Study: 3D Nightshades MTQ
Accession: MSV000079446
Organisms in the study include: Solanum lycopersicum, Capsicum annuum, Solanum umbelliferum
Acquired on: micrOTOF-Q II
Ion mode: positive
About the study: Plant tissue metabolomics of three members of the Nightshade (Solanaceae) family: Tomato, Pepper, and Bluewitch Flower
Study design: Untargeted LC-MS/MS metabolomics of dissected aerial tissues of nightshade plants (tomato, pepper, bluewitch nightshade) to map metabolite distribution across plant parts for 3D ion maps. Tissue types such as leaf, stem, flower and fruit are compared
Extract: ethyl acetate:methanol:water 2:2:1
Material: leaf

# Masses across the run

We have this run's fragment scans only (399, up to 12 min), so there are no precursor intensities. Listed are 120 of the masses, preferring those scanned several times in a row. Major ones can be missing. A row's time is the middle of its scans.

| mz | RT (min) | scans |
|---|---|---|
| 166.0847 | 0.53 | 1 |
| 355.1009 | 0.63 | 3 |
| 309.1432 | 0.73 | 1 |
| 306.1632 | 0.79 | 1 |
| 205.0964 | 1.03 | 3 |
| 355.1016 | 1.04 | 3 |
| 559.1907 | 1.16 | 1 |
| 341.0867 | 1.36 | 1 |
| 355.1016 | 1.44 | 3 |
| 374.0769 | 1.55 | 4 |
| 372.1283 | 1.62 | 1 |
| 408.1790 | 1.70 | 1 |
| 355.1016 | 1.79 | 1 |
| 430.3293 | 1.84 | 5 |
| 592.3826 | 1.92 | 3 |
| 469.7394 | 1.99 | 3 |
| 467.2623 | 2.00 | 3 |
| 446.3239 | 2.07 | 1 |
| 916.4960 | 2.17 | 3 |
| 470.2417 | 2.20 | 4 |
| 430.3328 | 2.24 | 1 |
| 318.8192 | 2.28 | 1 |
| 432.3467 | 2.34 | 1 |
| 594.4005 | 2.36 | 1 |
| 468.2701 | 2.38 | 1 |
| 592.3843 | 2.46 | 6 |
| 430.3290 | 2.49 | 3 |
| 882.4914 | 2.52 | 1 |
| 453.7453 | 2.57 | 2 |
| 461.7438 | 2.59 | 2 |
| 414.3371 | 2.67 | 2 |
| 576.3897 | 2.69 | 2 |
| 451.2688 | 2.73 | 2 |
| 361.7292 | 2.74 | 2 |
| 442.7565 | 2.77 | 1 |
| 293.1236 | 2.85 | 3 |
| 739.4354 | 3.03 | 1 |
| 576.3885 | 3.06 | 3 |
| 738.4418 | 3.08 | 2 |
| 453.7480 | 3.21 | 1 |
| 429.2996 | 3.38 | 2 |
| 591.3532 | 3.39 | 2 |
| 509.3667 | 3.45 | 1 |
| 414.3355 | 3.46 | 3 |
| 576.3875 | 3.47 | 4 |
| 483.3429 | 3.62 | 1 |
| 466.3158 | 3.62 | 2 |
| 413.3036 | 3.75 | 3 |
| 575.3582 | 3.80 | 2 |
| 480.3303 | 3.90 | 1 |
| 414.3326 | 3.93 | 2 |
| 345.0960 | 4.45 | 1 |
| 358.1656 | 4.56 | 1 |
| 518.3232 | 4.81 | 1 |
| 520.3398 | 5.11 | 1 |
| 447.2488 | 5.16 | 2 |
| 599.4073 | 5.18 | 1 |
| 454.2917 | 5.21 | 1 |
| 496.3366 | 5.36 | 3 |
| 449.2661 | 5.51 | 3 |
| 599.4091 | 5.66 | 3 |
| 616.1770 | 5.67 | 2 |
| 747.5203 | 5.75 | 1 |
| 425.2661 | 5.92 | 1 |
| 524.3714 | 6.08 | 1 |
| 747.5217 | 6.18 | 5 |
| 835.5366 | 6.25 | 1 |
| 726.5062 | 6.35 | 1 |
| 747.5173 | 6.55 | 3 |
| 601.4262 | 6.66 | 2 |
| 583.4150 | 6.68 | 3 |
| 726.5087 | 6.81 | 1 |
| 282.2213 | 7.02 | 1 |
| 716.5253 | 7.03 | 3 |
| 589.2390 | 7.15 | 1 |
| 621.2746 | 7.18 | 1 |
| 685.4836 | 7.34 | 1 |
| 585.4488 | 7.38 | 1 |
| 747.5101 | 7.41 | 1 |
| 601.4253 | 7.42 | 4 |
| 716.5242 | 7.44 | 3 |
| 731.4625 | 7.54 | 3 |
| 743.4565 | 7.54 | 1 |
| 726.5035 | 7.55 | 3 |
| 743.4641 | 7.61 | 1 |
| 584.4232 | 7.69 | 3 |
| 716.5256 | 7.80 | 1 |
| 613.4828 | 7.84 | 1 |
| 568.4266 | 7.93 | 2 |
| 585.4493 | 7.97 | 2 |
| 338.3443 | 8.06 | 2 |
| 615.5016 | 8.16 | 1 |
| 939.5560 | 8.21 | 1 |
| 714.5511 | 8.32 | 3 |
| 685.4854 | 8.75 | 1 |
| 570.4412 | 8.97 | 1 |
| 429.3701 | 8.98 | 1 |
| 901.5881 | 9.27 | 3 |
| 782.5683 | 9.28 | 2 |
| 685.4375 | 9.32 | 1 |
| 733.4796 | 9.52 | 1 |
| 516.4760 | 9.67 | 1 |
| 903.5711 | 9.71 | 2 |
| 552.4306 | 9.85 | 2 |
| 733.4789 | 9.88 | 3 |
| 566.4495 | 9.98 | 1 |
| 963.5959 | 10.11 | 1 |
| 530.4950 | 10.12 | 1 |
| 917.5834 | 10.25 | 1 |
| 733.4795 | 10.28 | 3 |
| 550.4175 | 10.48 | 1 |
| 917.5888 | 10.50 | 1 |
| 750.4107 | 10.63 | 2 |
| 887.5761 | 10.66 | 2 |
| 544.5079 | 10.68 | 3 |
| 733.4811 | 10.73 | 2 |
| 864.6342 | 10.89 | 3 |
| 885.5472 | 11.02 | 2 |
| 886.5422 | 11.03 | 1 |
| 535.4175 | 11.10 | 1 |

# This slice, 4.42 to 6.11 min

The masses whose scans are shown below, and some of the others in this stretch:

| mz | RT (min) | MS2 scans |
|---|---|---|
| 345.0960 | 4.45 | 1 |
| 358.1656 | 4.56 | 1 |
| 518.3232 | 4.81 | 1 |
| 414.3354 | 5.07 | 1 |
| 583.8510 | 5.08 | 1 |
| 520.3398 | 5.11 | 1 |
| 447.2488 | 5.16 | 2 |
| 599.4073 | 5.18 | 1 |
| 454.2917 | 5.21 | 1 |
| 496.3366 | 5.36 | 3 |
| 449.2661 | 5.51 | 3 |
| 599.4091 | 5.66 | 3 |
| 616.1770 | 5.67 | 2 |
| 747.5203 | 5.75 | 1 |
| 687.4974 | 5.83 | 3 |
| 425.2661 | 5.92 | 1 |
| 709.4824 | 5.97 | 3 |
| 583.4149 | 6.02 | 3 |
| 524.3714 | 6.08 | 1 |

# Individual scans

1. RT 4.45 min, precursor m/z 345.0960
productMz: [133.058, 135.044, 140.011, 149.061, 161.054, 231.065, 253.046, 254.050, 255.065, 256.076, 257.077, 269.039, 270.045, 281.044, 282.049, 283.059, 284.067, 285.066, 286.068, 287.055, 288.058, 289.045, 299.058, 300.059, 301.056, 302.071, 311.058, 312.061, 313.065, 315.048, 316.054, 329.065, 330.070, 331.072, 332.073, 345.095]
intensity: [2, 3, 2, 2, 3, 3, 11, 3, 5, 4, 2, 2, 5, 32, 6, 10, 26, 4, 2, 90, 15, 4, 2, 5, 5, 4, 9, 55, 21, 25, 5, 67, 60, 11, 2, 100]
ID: [M+H]+ of C18H16O7: santin, COc1ccc(-c2oc3cc(O)c(OC)c(O)c3c(=O)c2OC)cc1, or an isomer much like it. Class: Flavonoids.
Candidates for C18H16O7 [M+H]+, with the chance of each: santin, COc1ccc(-c2oc3cc(O)c(OC)c(O)c3c(=O)c2OC)cc1: 44% | none of these: 56%

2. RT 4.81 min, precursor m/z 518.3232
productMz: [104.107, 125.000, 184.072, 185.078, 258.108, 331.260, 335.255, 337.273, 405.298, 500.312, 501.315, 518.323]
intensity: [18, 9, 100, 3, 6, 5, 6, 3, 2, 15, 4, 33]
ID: Likely formula C26H48NO7P ([M+H]+, ion C26H49NO7P+). Class: Glycerophospholipids.

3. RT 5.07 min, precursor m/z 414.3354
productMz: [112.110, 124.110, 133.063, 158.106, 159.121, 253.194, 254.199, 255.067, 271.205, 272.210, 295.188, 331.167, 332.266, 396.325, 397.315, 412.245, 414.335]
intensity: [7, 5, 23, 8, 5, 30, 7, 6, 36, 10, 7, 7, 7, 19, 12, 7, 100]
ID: Likely formula C27H43NO2 ([M+H]+, ion C27H44NO2+). Class: Steroids and steroid derivatives.
Candidates for C27H43NO2 [M+H]+, with the chance of each: Solasodine, CC1CCC2(NC1)OC1CC3C4CC=C5CC(O)CCC5(C)C4CCC3(C)C1C2C: 33% | CC1CCC2(NC1)OC1CC3C4C=CC5CC(O)CCC5(C)C4CCC3(C)C1C2C: 7% | CC1CCNC2(C1)OC1CC3C4CC=C5CC(O)CCC5(C)C4CCC3(C)C1C2C: 4% | none of these: 56%

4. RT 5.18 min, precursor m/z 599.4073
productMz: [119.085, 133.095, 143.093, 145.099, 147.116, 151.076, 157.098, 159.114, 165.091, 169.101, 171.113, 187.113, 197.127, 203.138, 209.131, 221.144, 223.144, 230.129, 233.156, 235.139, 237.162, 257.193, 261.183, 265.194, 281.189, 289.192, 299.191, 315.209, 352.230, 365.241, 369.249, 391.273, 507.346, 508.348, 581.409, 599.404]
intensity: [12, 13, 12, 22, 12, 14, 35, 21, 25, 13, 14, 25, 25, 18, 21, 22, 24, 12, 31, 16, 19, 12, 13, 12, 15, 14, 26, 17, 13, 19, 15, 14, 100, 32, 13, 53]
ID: Tentative composition C40H55O4+. This scan alone may not settle the call.

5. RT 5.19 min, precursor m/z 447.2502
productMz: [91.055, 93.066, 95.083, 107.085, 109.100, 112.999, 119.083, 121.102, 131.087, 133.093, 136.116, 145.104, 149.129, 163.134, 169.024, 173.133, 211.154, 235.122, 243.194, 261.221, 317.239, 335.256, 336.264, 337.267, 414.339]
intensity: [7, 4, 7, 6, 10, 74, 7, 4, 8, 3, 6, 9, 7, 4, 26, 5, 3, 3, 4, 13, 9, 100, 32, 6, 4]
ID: Likely formula C22H39O7P ([M+H]+, ion C22H40O7P+). Class: Glycerophospholipids.
Candidates for C22H39O7P [M+H]+, with the chance of each: CCC=CCC=CCC=CCCCCCCCC(=O)OCC(O)COP(=O)(O)OC (in silico): 20% | CCC=CCC=CCC=CCCCCCCCC(=O)OC(CO)COP(=O)(O)OC (in silico): 3% | none of these: 77%

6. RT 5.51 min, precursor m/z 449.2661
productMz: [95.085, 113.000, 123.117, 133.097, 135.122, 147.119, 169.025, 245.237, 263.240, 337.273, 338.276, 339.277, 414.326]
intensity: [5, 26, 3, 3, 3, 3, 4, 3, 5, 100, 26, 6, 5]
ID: Fragment formulas: 337.273 C21H37O3+, 113.000 CH6O4P+, 95.085 C7H11+. [M+H]+ of C22H41O7P; a weak lead is CCCCCC=CCC=CCCCCCCCC(=O)OCC(O)COP(=O)(O)OC or something close to it. Class: Glycerophospholipids.

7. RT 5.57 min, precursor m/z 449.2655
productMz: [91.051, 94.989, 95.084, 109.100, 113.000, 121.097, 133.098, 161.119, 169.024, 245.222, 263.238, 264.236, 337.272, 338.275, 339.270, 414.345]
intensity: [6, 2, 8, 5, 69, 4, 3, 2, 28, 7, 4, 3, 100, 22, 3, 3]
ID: Fragment formulas: 337.272 C21H37O3+, 113.000 CH6O4P+. [M+H]+ of C22H41O7P; a weak lead is CCCCCC=CCC=CCCCCCCCC(=O)OCC(O)COP(=O)(O)OC or something close to it. Class: Glycerophospholipids.

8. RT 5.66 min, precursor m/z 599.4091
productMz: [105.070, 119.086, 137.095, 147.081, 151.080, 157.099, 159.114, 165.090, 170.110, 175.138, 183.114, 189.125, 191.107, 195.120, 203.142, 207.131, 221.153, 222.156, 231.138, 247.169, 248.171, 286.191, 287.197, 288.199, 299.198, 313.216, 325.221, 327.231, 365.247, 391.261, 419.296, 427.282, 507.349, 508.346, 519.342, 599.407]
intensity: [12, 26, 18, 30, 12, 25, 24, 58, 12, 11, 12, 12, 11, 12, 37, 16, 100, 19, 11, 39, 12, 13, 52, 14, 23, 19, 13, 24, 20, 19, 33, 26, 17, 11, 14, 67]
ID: Tentative composition C40H55O4+. Class: Prenol lipids.

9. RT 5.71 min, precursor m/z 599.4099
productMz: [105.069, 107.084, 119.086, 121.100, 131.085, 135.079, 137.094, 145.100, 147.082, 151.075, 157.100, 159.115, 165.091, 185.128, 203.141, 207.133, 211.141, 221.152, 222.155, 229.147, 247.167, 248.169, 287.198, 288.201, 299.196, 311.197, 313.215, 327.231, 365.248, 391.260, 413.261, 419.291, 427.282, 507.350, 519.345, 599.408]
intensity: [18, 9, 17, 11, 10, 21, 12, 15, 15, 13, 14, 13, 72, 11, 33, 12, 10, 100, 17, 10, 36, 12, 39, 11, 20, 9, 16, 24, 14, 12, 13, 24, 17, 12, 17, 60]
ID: Tentative composition C40H55O4+. Class: Prenol lipids.

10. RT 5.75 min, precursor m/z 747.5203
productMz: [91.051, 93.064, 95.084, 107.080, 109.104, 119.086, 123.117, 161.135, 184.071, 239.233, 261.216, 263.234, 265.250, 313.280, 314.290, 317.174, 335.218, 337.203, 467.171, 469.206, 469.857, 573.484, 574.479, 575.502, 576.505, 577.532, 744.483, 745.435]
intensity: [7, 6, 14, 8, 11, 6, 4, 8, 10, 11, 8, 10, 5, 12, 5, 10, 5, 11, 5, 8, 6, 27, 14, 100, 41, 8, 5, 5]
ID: Fragments: 575.502 C37H67O4+, 573.484 C37H65O4+. Likely formula C40H75O10P ([M+H]+, ion C40H76O10P+). Class: Glycerophospholipids.

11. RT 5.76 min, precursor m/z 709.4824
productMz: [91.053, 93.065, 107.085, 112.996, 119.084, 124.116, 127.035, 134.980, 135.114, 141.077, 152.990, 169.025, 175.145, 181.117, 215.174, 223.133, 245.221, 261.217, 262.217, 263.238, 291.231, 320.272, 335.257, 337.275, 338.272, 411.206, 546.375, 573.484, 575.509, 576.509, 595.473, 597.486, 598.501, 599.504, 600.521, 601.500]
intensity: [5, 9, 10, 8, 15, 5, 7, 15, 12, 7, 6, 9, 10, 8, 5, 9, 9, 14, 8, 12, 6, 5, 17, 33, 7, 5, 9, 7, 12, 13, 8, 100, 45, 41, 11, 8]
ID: Likely formula C40H69O8P ([M+H]+, ion C40H70O8P+).
Candidates for C40H69O8P [M+H]+, with the chance of each: CCC=CCC=CCC=CCCCCCCCC(=O)OC(COC(=O)CCCCCCCC=CCC=CCCCCC)COP(=O)(O)OC: 22% | CCC=CCC=CCC=CCCCCCCCCCC(=O)OC(COC(=O)CCCCCCCC=CCC=CCCC)COP(=O)(O)OC: 15% | CCC=CCC=CCC=CCC=CCCCCCCCCC(=O)OC(COC(=O)CCCCCCCC=CCCCC)COP(=O)(O)OC: 8% | CCC=CCC=CCC=CCC=CCCCCC(=O)OC(COC(=O)CCCCCCCC=CCCCCCCCC)COP(=O)(O)OC: 6% | CCC=CCC=CCC=CCC=CCCCCCCC(=O)OC(COC(=O)CCCCCCCC=CCCCCCC)COP(=O)(O)OC: 5% | none of these: 44%

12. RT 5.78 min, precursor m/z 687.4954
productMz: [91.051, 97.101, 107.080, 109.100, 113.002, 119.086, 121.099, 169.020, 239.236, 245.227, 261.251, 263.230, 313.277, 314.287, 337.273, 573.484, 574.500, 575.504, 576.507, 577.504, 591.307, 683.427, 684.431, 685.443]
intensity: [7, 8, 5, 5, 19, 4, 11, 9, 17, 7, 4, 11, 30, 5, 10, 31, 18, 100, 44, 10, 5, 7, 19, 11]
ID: [M+H]+ of C38H71O8P; a weak lead is CCCCCC=CCC=CCCCCCCCC(=O)OC(COC(=O)CCCCCCCCCCCCCCC)COP(=O)(O)OC or something close to it. Class: Glycerophospholipids.

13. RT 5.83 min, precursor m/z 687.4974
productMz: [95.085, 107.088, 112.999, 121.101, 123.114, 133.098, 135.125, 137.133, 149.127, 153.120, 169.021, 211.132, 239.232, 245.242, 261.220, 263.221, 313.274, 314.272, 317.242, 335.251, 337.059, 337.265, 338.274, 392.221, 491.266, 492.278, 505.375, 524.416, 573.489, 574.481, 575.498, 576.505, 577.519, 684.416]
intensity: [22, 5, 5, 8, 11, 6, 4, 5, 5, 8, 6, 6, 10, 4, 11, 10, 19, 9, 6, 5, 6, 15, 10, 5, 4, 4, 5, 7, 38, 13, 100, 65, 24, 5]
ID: Assigned ions: 577.519 C37H69O4+, 573.489 C37H65O4+, 313.274 C19H37O3+, 263.221 C14H31O4+, 261.220 C18H29O+, 95.085 C7H11+. Likely formula C38H71O8P ([M+H]+, ion C38H72O8P+). Class: Glycerophospholipids.
Candidates for C38H71O8P [M+H]+, with the chance of each: CCCCCC=CCC=CCCCCCCCC(=O)OC(COC(=O)CCCCCCCCCCCCCCC)COP(=O)(O)OC: 14% | CCCCCCCC=CCCCCCCCC(=O)OCC(COP(=O)(O)OC)OC(=O)CCCCCCCC=CCCCCCCC: 10% | CCCCC=CCCCCCCCCCC(=O)OC(COC(=O)CCCCCCCCCC=CCCCCCC)COP(=O)(O)OC: 5% | CCCCCCC=CCC=CCCCCCCCCCC(=O)OC(COC(=O)CCCCCCCCCCCC)COP(=O)(O)OC: 5% | CCCCCC=CCC=CCCCCCCCCCCCC(=O)OC(COC(=O)CCCCCCCCCCC)COP(=O)(O)OC: 5% | none of these: 61%

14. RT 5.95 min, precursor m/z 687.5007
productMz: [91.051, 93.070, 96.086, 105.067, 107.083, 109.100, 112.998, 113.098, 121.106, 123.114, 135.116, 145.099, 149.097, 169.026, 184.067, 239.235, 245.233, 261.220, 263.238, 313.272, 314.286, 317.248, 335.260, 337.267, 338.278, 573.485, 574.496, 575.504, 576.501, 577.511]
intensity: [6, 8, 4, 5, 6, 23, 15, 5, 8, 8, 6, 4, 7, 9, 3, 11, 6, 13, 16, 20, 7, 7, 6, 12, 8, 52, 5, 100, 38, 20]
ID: Peaks explained: 575.504 C37H67O4+, 573.485 C37H65O4+, 109.100 C8H13+. [M+H]+ of C38H71O8P; a weak lead is CCCCCC=CCC=CCCCCCCCC(=O)OC(COC(=O)CCCCCCCCCCCCCCC)COP(=O)(O)OC or something close to it. Class: Glycerophospholipids.

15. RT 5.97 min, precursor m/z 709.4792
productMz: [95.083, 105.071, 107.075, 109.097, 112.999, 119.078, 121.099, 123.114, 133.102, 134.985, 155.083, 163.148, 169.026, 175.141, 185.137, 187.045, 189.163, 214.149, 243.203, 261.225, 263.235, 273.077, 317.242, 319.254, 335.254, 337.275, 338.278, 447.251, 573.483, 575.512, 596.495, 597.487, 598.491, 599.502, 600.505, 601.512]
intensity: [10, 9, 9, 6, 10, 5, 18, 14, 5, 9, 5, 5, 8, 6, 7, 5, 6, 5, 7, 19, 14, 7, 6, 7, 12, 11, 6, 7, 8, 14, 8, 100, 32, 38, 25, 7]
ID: Composition C38H71NaO8P+; not identified further. This ion alone may not settle the call.

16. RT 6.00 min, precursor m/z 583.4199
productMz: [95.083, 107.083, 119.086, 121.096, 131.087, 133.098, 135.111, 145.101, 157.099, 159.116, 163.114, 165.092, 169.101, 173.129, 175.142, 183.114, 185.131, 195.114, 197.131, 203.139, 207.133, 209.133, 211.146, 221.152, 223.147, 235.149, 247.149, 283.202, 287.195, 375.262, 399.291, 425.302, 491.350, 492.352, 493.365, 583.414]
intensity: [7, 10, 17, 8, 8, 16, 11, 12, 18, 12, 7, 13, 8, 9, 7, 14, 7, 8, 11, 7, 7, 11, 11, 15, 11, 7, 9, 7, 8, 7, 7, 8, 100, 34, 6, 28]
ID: Fragment formulas: 491.350 C33H47O3+, 221.152 C14H21O2+, 183.114 C14H15+, 159.116 C12H15+, 145.101 C11H13+, 119.086 C9H11+. Tentative composition C40H55O3+.
Candidates for C40H54O3 [M+H]+, with the chance of each: Cyclodiadinoxanthin, CC(C#CC1=C(C)CC(O)CC1(C)C)=CC=CC(C)=CC=CC=C(C)C=CC=C(C)C=CC12OC(CC1(C)C)CC2(C)O: 9% | Adonixanthin, CC(C=CC=C(C)C=CC1=C(C)CC(O)CC1(C)C)=CC=CC=C(C)C=CC=C(C)C=CC1=C(C)C(=O)C(O)CC1(C)C: 8% | CC(C#CC1=C(C)CC(O)CC1(C)C)=CC=CC(C)=CC=CC=C(C)C=CC=C(C)C=CC(=O)C1(C)CC(O)CC1(C)C (in silico): 5% | none of these: 78%

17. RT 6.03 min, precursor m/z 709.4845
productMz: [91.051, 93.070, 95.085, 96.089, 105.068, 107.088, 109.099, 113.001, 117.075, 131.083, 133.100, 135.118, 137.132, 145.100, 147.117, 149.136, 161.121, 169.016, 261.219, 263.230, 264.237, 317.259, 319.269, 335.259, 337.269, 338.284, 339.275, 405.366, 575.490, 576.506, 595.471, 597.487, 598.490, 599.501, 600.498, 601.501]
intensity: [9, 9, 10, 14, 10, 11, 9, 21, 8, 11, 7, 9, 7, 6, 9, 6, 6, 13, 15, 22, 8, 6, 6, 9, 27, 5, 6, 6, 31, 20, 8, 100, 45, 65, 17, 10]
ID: Tentative composition C40H70O8P+.
Candidates for C40H69O8P [M+H]+, with the chance of each: CCC=CCC=CCC=CCCCCCCCC(=O)OC(COC(=O)CCCCCCCC=CCC=CCCCCC)COP(=O)(O)OC: 14% | CCC=CCC=CCC=CCCCCCCCCCC(=O)OC(COC(=O)CCCCCCCC=CCC=CCCC)COP(=O)(O)OC: 5% | CCC=CCC=CCC=CCC=CCCCCCCCCC(=O)OC(COC(=O)CCCCCCCC=CCCCC)COP(=O)(O)OC: 4% | CCC=CCC=CCC=CCC=CCCCCC(=O)OC(COC(=O)CCCCCCCC=CCCCCCCCC)COP(=O)(O)OC: 3% | none of these: 74%

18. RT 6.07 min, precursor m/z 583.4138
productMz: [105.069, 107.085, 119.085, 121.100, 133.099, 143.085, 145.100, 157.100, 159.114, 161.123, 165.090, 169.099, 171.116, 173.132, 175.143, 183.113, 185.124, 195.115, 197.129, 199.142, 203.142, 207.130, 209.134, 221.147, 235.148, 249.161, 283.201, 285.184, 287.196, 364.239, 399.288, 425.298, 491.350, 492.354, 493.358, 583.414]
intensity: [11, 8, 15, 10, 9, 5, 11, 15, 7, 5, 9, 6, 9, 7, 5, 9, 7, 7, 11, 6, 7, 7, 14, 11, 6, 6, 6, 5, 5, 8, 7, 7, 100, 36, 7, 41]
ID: Tentative composition C40H55O3+.
Candidates for C40H54O3 [M+H]+, with the chance of each: Cyclodiadinoxanthin, CC(C#CC1=C(C)CC(O)CC1(C)C)=CC=CC(C)=CC=CC=C(C)C=CC=C(C)C=CC12OC(CC1(C)C)CC2(C)O: 9% | Adonixanthin, CC(C=CC=C(C)C=CC1=C(C)CC(O)CC1(C)C)=CC=CC=C(C)C=CC=C(C)C=CC1=C(C)C(=O)C(O)CC1(C)C: 8% | CC(C#CC1=C(C)CC(O)CC1(C)C)=CC=CC(C)=CC=CC=C(C)C=CC=C(C)C=CC(=O)C1(C)CC(O)CC1(C)C (in silico): 5% | none of these: 78%

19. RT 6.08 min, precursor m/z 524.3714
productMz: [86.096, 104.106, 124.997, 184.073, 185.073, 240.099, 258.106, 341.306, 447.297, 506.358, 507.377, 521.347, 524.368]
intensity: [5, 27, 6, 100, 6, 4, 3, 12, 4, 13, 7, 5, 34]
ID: Composition C26H55NO7P+; not identified further. Class: Glycerophospholipids.

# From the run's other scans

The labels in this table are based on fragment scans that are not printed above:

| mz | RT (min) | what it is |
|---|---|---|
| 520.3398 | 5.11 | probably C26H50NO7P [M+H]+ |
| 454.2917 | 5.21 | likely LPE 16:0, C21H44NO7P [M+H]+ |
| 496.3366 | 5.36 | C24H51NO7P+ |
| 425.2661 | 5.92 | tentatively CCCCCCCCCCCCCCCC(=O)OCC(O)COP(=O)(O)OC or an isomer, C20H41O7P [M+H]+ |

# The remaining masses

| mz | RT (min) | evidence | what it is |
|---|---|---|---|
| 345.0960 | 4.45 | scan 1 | santin or an isomer, C18H16O7 [M+H]+ |
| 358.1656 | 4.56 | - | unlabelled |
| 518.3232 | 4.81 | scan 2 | probably C26H48NO7P [M+H]+ |
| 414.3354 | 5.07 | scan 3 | probably C27H43NO2 [M+H]+ |
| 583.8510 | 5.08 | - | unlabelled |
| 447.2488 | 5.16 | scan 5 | probably C22H39O7P [M+H]+ |
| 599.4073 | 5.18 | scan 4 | tentatively C40H55O4+ |
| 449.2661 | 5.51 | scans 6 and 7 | tentatively CCCCCC=CCC=CCCCCCCCC(=O)OCC(O)COP(=O)(O)OC or an isomer, C22H41O7P [M+H]+ |
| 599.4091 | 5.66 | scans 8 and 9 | tentatively C40H55O4+ |
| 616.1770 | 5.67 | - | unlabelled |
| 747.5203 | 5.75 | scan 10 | probably C40H75O10P [M+H]+ |
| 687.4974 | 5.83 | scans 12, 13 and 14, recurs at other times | tentatively CCCCCC=CCC=CCCCCCCCC(=O)OC(COC(=O)CCCCCCCCCCCCCCC)COP(=O)(O)OC or an isomer, C38H71O8P [M+H]+ (perhaps background, or a peak's tail) |
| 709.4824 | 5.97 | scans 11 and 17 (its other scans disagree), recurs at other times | probably C40H69O8P [M+H]+ (perhaps background, or a peak's tail) |
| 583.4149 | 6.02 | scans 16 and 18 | tentatively C40H55O3+ |
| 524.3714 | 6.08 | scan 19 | C26H55NO7P+ |